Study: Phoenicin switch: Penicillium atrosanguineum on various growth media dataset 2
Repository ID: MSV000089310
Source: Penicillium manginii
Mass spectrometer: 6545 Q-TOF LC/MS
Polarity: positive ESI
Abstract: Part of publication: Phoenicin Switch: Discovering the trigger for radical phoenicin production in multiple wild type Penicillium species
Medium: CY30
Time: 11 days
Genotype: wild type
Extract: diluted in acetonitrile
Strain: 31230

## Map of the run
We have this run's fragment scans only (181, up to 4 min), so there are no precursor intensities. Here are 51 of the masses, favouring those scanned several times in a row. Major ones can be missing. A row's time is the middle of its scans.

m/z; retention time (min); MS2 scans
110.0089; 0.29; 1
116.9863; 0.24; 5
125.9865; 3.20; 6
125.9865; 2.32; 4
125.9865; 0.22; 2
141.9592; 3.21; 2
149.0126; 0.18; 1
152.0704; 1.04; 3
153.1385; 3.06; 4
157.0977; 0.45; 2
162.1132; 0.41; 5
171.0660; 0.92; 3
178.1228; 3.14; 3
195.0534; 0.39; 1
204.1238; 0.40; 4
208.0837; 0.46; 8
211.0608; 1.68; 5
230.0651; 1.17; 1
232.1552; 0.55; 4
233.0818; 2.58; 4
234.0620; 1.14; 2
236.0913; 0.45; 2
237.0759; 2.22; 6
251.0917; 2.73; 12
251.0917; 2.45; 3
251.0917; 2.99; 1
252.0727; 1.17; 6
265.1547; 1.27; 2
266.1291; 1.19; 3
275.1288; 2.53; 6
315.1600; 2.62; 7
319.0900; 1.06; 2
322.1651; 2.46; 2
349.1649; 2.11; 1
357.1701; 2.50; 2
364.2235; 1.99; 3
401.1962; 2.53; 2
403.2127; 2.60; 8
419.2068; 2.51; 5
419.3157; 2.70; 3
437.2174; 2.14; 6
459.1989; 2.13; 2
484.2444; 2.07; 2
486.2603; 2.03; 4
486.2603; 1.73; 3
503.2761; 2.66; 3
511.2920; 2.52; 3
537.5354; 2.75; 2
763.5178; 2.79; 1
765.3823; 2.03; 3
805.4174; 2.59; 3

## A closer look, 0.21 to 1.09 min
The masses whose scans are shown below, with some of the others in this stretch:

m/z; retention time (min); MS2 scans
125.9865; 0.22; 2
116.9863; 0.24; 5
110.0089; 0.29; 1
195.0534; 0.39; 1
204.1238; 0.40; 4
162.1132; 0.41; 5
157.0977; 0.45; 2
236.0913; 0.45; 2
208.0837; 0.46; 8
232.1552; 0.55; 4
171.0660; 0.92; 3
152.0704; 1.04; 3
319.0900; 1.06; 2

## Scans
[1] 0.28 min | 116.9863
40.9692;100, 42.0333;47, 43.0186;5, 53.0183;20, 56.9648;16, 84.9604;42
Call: Likely inorganic or metal-containing ion.

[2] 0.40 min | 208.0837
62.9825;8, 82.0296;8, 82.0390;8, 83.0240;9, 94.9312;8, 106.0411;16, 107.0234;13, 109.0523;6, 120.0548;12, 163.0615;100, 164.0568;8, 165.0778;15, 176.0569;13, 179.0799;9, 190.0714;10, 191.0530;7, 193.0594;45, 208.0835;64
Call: Precursor loses H2O to 190.0714, CH4O to 176.0569, HNCO to 165.0778, CH3NO to 163.0615. Formula candidates: C8H10N5O2+ 0.81. If right, neutral C8H9N5O2, [M+H]+. Under C8H10N5O2+: peaks explained: 165.0778 C7H9N4O+, 163.0615 C7H7N4O+. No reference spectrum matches.

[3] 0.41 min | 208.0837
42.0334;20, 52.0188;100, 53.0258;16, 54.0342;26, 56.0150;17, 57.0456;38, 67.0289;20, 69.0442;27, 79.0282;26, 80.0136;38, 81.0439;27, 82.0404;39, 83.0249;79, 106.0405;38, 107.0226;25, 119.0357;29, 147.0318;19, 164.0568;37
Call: Small ions: 83.0249 C3H3N2O+, 69.0442 C3H5N2+, 57.0456 C2H5N2+, 54.0342 C3H4N+, 52.0188 C3H2N+. Formula candidates: C8H10N5O2+ 0.37. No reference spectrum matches.

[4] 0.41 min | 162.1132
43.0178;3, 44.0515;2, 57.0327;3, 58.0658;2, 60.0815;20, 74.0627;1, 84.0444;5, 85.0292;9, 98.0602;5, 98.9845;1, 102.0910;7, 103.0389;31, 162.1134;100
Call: Precursor loses C3H9N to 103.0389, C2H4O2 to 102.0910. Composition C7H16NO3+; not identified further. Class: Organonitrogen compounds. A better scan would help confirm this.

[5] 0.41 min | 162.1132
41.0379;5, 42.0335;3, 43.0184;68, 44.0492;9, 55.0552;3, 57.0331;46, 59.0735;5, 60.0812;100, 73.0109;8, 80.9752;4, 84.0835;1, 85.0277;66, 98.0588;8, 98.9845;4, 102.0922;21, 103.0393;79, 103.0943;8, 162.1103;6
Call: Fragment formulas: 103.0393 C4H7O3+, 60.0812 C3H10N+, 43.0184 C2H3O+. Composition C7H16NO3+; not identified further. Class: Organonitrogen compounds.

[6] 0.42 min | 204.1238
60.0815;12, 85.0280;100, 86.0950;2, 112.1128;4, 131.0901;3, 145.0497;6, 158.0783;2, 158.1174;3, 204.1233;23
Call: Composition C9H18NO4+; not identified further. Class: Carboxylic acids and derivatives.

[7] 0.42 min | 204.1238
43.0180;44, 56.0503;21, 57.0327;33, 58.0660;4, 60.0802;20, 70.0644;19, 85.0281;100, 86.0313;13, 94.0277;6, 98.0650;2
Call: [M+H]+ of C9H17NO4. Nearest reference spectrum Acetylcarnitine, CC(=O)OC(CC(=O)[O-])C[N+](C)(C)C; the fit is partial, so an isomer is as likely.

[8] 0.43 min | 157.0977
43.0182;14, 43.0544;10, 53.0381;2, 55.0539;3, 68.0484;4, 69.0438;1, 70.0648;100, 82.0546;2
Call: Peaks explained: 70.0648 C4H8N+, 43.0544 C3H7+, 43.0182 C2H3O+. C7H13N2O2+; most likely C7H12N2O2 as [M+H]+. No structure assigned.
Possible structures for C7H12N2O2 [M+H]+ (probability):
- CC(=O)NC1CCCNC1=O 0.07
- 1-acetylpyrrolidine-2-carboxamide, CC(=O)N1CCCC1C(N)=O 0.04
- none of these 0.89

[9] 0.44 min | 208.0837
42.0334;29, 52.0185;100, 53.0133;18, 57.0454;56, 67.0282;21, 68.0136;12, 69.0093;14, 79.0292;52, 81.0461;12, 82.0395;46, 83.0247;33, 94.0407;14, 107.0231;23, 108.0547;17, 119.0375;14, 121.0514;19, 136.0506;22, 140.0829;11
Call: Small ions: 83.0247 C3H3N2O+, 67.0282 C3H3N2+, 57.0454 C2H5N2+, 52.0185 C3H2N+, 42.0334 C2H4N+. Formula candidates: C8H10N5O2+ 0.33. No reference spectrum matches.

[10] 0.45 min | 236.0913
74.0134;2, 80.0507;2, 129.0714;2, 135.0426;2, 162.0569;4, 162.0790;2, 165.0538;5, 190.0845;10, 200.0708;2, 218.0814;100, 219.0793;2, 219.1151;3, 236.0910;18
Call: Fragments: 218.0814 C12H12NO3+, 190.0845 C11H12NO2+, 165.0538 C9H9O3+. C12H14NO4+; most likely C12H13NO4 as [M+H]+. No structure assigned.

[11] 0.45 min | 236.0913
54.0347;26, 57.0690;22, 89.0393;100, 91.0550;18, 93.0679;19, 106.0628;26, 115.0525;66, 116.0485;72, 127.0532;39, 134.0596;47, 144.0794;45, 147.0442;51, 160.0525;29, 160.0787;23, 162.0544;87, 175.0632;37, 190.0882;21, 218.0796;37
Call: Assigned ions: 162.0544 C9H8NO2+, 116.0485 C8H6N+, 89.0393 C7H5+. C12H14NO4+; most likely C12H13NO4 as [M+H]+. No structure assigned.
Possible structures for C12H13NO4 [M+H]+ (probability):
- O=C(O)CCC1=NCCc2cc(O)c(O)cc21 (in silico) 0.14
- none of these 0.86

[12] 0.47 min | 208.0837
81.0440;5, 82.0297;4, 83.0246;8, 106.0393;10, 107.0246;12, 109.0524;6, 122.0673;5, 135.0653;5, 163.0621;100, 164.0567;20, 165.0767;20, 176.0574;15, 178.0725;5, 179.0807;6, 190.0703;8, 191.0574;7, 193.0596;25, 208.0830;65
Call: Precursor loses CH4O to 176.0574, HNCO to 165.0767, CH3NO to 163.0621. Formula candidates: C8H10N5O2+ 0.90. If right, neutral C8H9N5O2, [M+H]+. Under C8H10N5O2+: assigned ions: 176.0574 C7H6N5O+, 165.0767 C7H9N4O+, 164.0567 C6H6N5O+, 163.0621 C7H7N4O+. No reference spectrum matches.

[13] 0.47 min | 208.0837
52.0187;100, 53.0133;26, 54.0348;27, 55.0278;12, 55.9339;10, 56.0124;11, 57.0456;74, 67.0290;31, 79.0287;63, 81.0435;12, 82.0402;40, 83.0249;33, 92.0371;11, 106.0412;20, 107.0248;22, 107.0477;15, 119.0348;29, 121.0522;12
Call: Small ions: 83.0249 C3H3N2O+, 67.0290 C3H3N2+, 57.0456 C2H5N2+, 54.0348 C3H4N+, 52.0187 C3H2N+. Formula candidates: C8H10N5O2+ 0.40. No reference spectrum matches.

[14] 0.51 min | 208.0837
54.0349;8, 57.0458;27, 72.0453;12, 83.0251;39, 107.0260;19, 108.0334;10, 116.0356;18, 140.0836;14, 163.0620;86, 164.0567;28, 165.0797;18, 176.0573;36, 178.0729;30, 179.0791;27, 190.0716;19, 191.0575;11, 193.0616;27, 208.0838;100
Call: Precursor loses H2O to 190.0716, CH2O to 178.0729, CH4O to 176.0573, CH3NO to 163.0620. Small ions: 83.0251 C3H3N2O+, 72.0453 C3H6NO+, 57.0458 C2H5N2+, 54.0349 C3H4N+. Formula candidates: C8H10N5O2+ 0.15. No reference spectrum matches.

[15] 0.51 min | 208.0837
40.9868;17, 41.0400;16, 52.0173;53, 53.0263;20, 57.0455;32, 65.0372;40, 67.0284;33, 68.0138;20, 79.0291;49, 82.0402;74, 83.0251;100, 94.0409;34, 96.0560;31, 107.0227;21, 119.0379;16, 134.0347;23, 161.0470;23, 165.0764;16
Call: Precursor loses HNCO to 165.0764. Small ions: 83.0251 C3H3N2O+, 67.0284 C3H3N2+, 57.0455 C2H5N2+, 52.0173 C3H2N+, 41.0400 C3H5+. Formula candidates: C8H10N5O2+ 0.34. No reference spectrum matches.

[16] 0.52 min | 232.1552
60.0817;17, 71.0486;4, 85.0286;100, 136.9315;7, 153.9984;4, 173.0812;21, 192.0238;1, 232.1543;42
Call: Peaks explained: 173.0812 C8H13O4+, 85.0286 C4H5O2+, 71.0486 C4H7O+, 60.0817 C3H10N+. Lipid: CAR 4:0 (C11H21NO4, [M+H]+). Branching and the place of the chain on the backbone are not determined.

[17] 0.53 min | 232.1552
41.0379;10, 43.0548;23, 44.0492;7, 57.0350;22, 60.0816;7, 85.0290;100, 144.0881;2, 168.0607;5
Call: Composition C11H22NO4+; not identified further. Class: Fatty Acyls. A better scan would help confirm this.

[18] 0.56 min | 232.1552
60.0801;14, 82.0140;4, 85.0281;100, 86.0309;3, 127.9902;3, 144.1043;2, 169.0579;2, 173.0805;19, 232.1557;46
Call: Assigned ions: 173.0805 C8H13O4+, 85.0281 C4H5O2+, 60.0801 C3H10N+. Level 3: CAR 4:0 | C11H21NO4 | [M+H]+.

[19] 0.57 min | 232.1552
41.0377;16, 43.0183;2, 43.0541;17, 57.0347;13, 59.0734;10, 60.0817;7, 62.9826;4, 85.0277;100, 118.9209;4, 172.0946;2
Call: Assigned product ions: 85.0277 C4H5O2+, 43.0541 C3H7+, 41.0377 C3H5+. Composition C11H22NO4+; not identified further.

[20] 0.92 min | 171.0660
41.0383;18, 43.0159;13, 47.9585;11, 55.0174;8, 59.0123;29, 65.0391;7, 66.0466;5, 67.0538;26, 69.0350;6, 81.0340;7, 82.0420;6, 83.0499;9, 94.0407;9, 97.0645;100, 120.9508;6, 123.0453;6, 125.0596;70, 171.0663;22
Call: Peaks explained: 125.0596 C7H9O2+, 97.0645 C6H9O+, 67.0538 C5H7+, 59.0123 C2H3O2+. C8H11O4+; most likely C8H10O4 as [M+H]+. No structure assigned.
Possible structures for C8H10O4 [M+H]+ (probability):
- 5-hydroxy-4-methoxy-5-prop-1-en-2-ylfuran-2-one, C=C(C)C1(O)OC(=O)C=C1OC 0.18
- 5-(hydroxymethyl)-4-methoxy-6-methylpyran-2-one, COc1cc(=O)oc(C)c1CO 0.18
- Pyrenocine R, COc1cc(=O)oc(CO)c1C 0.09
- Xylaripyrone A, COc1cc(CO)oc(=O)c1C 0.04
- none of these 0.51

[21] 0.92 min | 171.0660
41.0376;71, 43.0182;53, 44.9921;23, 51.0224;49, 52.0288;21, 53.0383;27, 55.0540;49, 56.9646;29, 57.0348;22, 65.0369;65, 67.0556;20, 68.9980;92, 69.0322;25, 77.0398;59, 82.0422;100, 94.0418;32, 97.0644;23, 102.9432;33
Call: Precursor loses C2H2O3 to 97.0644. C8H11O4+; most likely C8H10O4 as [M+H]+. No structure assigned. A better scan would help confirm this.
Possible structures for C8H10O4 [M+H]+ (probability):
- 5-(hydroxymethyl)-4-methoxy-6-methylpyran-2-one, COc1cc(=O)oc(C)c1CO 0.17
- Pyrenocine R, COc1cc(=O)oc(CO)c1C 0.04
- 5-hydroxy-4-methoxy-5-prop-1-en-2-ylfuran-2-one, C=C(C)C1(O)OC(=O)C=C1OC 0.04
- none of these 0.75

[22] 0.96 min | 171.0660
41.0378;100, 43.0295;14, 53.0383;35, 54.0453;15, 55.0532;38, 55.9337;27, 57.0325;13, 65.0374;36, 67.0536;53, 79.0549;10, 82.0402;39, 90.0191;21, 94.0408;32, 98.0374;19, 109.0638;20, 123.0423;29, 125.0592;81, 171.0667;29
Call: Precursor loses CH2O2 to 125.0592. Assigned product ions: 125.0592 C7H9O2+, 67.0536 C5H7+, 65.0374 C5H5+, 55.0532 C4H7+, 53.0383 C4H5+, 41.0378 C3H5+. C8H11O4+; most likely C8H10O4 as [M+H]+. No structure assigned.
Possible structures for C8H10O4 [M+H]+ (probability):
- Penicillic acid, C=C(C)C(=O)C(=CC(=O)O)OC 0.10
- Xylaripyrone A, COc1cc(CO)oc(=O)c1C 0.06
- Pyrenocine R, COc1cc(=O)oc(CO)c1C 0.05
- none of these 0.79

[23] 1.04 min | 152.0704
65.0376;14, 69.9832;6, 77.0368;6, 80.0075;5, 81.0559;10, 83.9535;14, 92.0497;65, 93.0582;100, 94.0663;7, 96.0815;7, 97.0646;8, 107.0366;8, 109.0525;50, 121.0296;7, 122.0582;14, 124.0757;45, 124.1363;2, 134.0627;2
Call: Fragments: 124.0757 C7H10NO+, 92.0497 C6H6N+. Composition C8H10NO2+; not identified further. Class: Benzene and substituted derivatives.

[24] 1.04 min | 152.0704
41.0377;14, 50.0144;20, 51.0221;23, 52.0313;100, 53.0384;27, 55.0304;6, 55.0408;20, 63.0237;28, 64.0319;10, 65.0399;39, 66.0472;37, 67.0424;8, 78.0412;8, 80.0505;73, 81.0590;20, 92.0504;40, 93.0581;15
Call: Peaks explained: 92.0504 C6H6N+, 80.0505 C5H6N+. Composition C8H10NO2+; not identified further.

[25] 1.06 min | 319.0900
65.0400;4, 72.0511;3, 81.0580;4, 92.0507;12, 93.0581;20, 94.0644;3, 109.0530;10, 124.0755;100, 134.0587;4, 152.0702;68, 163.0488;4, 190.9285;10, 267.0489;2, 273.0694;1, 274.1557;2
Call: Formula candidates: C15H15N2O6+ 0.20; C8H20N2O9P+ 0.11. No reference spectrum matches.

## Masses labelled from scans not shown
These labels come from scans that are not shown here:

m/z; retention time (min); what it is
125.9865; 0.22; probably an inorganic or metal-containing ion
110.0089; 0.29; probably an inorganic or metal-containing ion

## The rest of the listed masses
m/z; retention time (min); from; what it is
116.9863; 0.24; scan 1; probably an inorganic or metal-containing ion
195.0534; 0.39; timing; probably [M+K]+ of the molecule that gives 157.0977 (C7H12N2O2)
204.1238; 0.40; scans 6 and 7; tentatively Acetylcarnitine or an isomer, C9H17NO4 [M+H]+
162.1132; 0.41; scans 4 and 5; probably C7H16NO3+
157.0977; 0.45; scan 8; probably C7H12N2O2 [M+H]+
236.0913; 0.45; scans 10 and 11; probably C12H13NO4 [M+H]+
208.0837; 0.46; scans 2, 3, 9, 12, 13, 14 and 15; no label
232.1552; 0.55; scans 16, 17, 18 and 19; CAR 4:0, C11H21NO4 [M+H]+
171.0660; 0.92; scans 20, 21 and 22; probably C8H10O4 [M+H]+
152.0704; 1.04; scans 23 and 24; C8H10NO2+
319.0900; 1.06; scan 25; no label

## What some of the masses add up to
- At 0.45 min, 2 masses probably come from one molecule, C7H12N2O2: 157.0977 [M+H]+ and 195.0534 [M+K]+.